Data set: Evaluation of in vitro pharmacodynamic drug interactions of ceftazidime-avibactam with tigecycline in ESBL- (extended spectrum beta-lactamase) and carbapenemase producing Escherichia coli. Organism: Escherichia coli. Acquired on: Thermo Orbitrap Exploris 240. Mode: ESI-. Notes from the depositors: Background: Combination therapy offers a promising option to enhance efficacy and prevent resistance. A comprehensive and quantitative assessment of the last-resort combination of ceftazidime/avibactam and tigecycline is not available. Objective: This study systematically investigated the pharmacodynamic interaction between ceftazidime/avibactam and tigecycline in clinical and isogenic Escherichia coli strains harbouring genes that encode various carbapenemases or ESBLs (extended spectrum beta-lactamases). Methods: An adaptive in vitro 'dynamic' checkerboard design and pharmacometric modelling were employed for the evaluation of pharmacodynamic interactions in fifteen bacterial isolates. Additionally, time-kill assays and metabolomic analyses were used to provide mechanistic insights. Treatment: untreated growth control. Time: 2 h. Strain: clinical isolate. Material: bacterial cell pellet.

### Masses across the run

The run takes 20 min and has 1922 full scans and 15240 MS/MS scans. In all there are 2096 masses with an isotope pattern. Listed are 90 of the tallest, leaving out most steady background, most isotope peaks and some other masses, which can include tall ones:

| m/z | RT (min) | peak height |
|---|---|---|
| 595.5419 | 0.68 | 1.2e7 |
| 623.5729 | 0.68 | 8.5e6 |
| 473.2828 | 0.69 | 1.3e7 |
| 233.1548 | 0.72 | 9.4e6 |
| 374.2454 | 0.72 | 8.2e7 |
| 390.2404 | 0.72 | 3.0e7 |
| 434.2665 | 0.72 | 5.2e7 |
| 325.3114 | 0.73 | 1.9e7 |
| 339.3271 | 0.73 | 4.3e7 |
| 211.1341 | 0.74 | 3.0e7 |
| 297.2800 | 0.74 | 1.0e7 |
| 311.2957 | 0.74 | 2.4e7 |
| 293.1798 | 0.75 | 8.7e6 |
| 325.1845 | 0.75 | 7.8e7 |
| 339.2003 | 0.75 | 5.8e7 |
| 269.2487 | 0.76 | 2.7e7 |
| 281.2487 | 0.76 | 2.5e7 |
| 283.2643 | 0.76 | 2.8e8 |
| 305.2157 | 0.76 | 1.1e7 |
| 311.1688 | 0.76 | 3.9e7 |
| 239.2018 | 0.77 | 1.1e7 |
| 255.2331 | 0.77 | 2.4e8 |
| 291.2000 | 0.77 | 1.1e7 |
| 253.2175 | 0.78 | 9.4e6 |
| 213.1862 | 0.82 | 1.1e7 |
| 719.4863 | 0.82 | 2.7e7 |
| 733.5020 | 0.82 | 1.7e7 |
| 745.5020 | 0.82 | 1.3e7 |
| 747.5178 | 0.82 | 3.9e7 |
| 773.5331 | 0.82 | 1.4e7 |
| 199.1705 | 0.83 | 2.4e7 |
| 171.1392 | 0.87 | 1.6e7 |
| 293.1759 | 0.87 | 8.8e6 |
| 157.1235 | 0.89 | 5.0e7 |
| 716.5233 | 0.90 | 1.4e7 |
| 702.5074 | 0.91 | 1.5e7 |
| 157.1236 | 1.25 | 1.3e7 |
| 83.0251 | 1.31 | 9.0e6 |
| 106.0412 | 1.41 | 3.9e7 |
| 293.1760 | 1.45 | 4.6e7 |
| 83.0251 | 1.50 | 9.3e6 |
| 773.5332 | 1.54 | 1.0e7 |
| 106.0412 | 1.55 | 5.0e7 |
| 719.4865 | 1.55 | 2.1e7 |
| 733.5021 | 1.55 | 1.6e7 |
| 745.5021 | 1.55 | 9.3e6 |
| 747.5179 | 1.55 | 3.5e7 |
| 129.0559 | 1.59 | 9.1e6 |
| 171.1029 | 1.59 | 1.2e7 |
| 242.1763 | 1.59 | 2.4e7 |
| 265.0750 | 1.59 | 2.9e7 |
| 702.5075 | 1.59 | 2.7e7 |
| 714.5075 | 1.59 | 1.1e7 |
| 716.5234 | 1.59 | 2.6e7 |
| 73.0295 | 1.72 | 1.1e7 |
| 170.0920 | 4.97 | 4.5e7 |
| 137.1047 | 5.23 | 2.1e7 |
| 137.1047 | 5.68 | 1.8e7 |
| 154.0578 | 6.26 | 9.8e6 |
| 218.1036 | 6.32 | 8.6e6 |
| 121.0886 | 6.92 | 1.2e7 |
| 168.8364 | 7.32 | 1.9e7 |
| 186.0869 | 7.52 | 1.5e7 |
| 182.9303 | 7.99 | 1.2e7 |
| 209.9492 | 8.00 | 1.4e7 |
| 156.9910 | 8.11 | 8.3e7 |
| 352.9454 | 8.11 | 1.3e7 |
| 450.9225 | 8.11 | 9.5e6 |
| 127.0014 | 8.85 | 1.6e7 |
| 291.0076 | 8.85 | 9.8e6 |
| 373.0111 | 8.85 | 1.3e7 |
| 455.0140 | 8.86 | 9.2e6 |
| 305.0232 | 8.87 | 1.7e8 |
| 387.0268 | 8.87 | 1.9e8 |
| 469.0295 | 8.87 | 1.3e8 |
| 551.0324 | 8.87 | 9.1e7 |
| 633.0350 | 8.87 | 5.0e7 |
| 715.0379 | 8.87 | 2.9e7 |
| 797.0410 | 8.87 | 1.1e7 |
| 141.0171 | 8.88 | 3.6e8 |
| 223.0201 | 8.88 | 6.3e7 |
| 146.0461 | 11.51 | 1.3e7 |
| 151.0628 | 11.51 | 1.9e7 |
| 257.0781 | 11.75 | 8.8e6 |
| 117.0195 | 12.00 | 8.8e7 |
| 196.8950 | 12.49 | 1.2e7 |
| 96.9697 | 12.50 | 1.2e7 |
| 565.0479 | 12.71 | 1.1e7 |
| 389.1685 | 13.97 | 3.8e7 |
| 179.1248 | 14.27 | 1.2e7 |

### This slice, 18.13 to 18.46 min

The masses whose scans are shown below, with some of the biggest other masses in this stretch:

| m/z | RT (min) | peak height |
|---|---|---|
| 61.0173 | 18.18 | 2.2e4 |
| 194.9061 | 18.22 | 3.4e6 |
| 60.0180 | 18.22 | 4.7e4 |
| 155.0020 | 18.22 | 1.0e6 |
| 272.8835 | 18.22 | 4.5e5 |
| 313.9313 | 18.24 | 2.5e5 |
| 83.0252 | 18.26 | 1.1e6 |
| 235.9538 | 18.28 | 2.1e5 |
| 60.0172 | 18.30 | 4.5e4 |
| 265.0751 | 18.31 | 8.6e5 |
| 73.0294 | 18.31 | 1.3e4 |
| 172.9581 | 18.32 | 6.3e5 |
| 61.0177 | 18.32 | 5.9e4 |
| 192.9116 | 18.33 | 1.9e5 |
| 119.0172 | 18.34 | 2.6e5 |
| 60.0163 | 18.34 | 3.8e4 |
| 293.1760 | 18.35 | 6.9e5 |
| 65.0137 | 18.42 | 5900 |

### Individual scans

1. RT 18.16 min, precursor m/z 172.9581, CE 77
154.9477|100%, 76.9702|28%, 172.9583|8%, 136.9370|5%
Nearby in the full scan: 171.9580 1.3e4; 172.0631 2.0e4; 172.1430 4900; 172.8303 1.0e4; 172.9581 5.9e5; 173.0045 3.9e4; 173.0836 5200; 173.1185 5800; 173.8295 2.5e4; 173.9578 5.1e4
Tentative composition C2H5O5S2-. A better scan would help confirm this. (p = 0.77).
Peak formulas, by exact mass: m/z 172.9583 precursor; m/z 154.9477 C2H3O4S2- (loss of H2O); m/z 136.9370 C2HO3S2- (loss of 2 H2O); m/z 76.9702 CHO2S- (loss of CH4O3S)

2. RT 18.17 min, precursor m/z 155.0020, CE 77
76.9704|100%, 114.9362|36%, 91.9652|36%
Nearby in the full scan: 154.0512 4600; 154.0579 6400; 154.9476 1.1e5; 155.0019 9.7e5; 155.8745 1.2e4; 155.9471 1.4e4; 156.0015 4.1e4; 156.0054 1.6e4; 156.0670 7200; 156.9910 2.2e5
Tentative composition C3H7O5S-. (p = 0.80).
Possible structures for C3H8O5S [M-H]- (probability): methyl 2,2-dihydroxyethanesulfonate, COS(=O)(=O)CC(O)O (0.14); 2-hydroxypropan-2-yl hydrogen sulfate, CC(C)(O)OS(=O)(=O)O (0.04); other (0.82)
Peak formulas, by exact mass: m/z 76.9704 CHO2S- (loss of C2H6O3)

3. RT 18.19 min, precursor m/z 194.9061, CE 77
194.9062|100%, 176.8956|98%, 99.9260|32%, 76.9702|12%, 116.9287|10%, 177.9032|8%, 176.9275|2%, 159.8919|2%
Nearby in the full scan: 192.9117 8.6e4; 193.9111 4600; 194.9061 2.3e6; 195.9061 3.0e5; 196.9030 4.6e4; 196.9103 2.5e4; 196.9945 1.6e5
Likely inorganic or metal-containing ion. (p = 0.80)

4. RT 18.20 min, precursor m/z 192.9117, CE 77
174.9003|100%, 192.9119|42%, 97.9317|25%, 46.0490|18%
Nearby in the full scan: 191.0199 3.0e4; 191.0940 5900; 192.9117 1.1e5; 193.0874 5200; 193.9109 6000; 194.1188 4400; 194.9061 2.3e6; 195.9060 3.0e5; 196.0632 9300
Likely inorganic or metal-containing ion. (p = 0.80)

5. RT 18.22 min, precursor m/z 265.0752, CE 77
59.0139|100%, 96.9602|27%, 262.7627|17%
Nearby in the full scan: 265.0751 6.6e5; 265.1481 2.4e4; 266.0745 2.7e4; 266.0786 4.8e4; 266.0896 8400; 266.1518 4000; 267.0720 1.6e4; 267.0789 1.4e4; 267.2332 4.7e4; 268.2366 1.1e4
Tentative composition C10H17O6S-. (p = 0.87).
Peak formulas, by exact mass: m/z 96.9602 HO4S- (loss of C10H16O2); m/z 59.0139 C2H3O2-

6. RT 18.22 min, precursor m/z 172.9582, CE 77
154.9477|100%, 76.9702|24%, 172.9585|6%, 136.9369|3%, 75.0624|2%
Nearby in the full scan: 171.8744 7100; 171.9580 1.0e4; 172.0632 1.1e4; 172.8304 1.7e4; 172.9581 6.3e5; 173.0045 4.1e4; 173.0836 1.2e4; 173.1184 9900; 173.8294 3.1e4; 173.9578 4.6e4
Tentative composition C2H5O5S2-. A better scan would help confirm this. (p = 0.77).
Peak formulas, by exact mass: m/z 172.9585 precursor; m/z 154.9477 C2H3O4S2- (loss of H2O); m/z 76.9702 CHO2S- (loss of CH4O3S)

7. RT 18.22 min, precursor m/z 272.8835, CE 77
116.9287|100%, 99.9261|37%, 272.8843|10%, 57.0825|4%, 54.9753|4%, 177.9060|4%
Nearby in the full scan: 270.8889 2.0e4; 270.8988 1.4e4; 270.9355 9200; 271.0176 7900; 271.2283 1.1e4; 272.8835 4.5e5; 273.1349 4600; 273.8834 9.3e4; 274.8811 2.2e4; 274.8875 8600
Likely inorganic or metal-containing ion. A better scan would help confirm this. (p = 0.78)

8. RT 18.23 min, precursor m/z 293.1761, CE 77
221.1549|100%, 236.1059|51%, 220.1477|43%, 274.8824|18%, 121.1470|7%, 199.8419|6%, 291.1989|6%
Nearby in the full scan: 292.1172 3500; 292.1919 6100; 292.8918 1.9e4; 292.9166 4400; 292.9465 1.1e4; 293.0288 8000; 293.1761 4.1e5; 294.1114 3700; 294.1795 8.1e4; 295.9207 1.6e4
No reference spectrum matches. Candidate ion formulas, none certain: C17H25O4-, score 0.84.

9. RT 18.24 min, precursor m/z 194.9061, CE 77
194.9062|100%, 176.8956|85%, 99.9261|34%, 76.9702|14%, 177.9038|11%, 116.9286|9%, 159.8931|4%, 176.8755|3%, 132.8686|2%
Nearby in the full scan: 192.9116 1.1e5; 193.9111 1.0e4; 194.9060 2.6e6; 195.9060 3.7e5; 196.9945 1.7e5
Likely inorganic or metal-containing ion. (p = 0.80)

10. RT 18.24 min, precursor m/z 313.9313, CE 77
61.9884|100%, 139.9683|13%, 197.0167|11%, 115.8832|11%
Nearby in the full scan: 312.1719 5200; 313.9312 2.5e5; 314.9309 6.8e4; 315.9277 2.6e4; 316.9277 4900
Likely inorganic or metal-containing ion. A better scan would help confirm this. (p = 0.78)

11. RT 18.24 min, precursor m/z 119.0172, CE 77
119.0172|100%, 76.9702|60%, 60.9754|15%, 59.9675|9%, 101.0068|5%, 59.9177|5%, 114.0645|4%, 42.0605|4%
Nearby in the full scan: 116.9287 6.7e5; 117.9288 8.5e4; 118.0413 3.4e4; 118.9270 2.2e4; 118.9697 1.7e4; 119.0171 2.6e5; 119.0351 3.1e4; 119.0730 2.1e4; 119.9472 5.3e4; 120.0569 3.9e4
Tentative composition C4H7O2S-. (p = 0.51). Likely class: Sulfonyls.
Peak formulas, by exact mass: m/z 119.0172 precursor; m/z 101.0068 C4H5OS- (loss of H2O); m/z 76.9702 CHO2S- (loss of C3H6); m/z 60.9754 CHOS- (loss of C3H6O)

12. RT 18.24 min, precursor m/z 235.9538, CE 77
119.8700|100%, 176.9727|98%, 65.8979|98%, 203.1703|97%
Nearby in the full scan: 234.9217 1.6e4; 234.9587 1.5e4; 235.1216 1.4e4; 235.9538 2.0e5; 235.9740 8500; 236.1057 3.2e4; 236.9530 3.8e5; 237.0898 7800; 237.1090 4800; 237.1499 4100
Likely inorganic or metal-containing ion. (p = 0.65)

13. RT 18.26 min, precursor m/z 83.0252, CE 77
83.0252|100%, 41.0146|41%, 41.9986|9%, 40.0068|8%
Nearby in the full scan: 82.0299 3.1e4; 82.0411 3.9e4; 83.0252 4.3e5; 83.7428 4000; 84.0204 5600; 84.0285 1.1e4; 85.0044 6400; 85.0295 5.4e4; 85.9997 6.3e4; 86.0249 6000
Likely formula C3H4N2O ([M-H]-, ion C3H3N2O-). (p = 0.96).
Possible structures for C3H4N2O [M-H]- (probability): N-cyanoacetamide, CC(=O)NC#N (0.31); other (0.69)
Peak formulas, by exact mass: m/z 83.0252 precursor; m/z 41.9986 CNO- (loss of C2H3N)

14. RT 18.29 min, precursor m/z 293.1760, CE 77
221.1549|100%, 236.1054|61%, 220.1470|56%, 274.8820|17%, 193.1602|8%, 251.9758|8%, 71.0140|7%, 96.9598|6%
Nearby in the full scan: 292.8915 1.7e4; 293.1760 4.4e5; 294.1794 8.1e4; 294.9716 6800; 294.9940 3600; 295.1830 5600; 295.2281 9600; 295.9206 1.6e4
The ion is best explained as C17H25O4-.
Peak formulas, by exact mass: m/z 236.1054 C13H16O4-•; m/z 221.1549 C14H21O2- (loss of C3H4O2); m/z 220.1470 C14H20O2-•; m/z 193.1602 C13H21O- (loss of C4H4O3); m/z 71.0140 C3H3O2-

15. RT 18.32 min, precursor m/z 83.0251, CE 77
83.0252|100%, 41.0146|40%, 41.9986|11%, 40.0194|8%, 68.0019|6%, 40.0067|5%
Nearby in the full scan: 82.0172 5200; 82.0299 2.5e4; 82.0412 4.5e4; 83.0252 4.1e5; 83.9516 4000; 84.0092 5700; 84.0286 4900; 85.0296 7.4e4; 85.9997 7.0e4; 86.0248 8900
Likely formula C3H4N2O ([M-H]-, ion C3H3N2O-). (p = 0.98).
Possible structures for C3H4N2O [M-H]- (probability): N-cyanoacetamide, CC(=O)NC#N (0.31); other (0.69)
Peak formulas, by exact mass: m/z 83.0252 precursor; m/z 68.0019 C2N2O-•; m/z 41.9986 CNO- (loss of C2H3N); m/z 40.0194 C2H2N- (loss of HNCO)

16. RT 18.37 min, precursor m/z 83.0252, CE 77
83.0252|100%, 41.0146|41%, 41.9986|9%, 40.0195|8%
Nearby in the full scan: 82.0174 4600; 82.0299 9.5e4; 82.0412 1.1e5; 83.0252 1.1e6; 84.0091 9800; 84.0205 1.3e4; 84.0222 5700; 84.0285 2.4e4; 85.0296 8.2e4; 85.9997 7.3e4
Likely formula C3H4N2O ([M-H]-, ion C3H3N2O-). (p = 0.96).
Possible structures for C3H4N2O [M-H]- (probability): N-cyanoacetamide, CC(=O)NC#N (0.31); other (0.69)
Peak formulas, by exact mass: m/z 83.0252 precursor; m/z 41.9986 CNO- (loss of C2H3N); m/z 40.0195 C2H2N- (loss of HNCO)

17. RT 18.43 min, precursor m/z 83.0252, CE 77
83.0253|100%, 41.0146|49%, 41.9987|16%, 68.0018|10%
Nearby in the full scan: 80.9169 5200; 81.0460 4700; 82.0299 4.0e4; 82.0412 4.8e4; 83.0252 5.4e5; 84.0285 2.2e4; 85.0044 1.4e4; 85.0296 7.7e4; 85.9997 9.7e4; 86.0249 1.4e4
Likely formula C3H4N2O ([M-H]-, ion C3H3N2O-). (p = 0.99).
Possible structures for C3H4N2O [M-H]- (probability): N-cyanoacetamide, CC(=O)NC#N (0.37); other (0.63)
Peak formulas, by exact mass: m/z 83.0253 precursor; m/z 68.0018 C2N2O-•; m/z 41.9987 CNO- (loss of C2H3N)

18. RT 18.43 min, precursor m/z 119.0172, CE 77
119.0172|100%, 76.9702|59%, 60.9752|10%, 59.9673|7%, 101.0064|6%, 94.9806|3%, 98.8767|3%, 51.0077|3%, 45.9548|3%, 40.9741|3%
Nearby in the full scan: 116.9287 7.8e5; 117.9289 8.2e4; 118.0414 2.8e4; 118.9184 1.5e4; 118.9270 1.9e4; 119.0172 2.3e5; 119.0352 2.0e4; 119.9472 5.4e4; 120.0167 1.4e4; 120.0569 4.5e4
Tentative composition C4H7O2S-. (p = 0.51). Likely class: Sulfonyls.
Peak formulas, by exact mass: m/z 119.0172 precursor; m/z 101.0064 C4H5OS- (loss of H2O); m/z 76.9702 CHO2S- (loss of C3H6); m/z 60.9752 CHOS- (loss of C3H6O)

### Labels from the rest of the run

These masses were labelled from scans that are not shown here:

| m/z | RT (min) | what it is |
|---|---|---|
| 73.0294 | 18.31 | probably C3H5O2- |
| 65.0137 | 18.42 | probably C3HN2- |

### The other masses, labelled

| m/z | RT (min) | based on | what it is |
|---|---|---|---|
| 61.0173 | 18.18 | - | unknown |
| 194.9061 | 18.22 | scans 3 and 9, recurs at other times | probably an inorganic or metal-containing ion (perhaps background, or a peak's tail) |
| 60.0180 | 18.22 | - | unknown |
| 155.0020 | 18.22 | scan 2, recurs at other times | tentatively C3H7O5S- (perhaps background, or a peak's tail) |
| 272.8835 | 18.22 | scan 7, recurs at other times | probably an inorganic or metal-containing ion (perhaps background, or a peak's tail) |
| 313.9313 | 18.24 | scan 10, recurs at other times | probably an inorganic or metal-containing ion (perhaps background, or a peak's tail) |
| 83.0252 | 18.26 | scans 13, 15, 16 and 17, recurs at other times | probably C3H4N2O [M-H]- (perhaps background, or a peak's tail) |
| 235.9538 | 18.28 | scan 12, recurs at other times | probably an inorganic or metal-containing ion (perhaps background, or a peak's tail) |
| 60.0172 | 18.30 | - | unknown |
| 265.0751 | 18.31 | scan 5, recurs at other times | tentatively C10H17O6S- (perhaps background, or a peak's tail) |
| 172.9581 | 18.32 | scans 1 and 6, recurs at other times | tentatively C2H5O5S2- (perhaps background, or a peak's tail) |
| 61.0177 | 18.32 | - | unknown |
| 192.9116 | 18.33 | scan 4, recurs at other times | probably an inorganic or metal-containing ion (perhaps background, or a peak's tail) |
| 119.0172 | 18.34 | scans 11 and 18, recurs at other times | tentatively C4H7O2S- (perhaps background, or a peak's tail) |
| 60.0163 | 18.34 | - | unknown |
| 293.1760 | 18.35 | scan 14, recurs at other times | C17H25O4- (perhaps background, or a peak's tail) |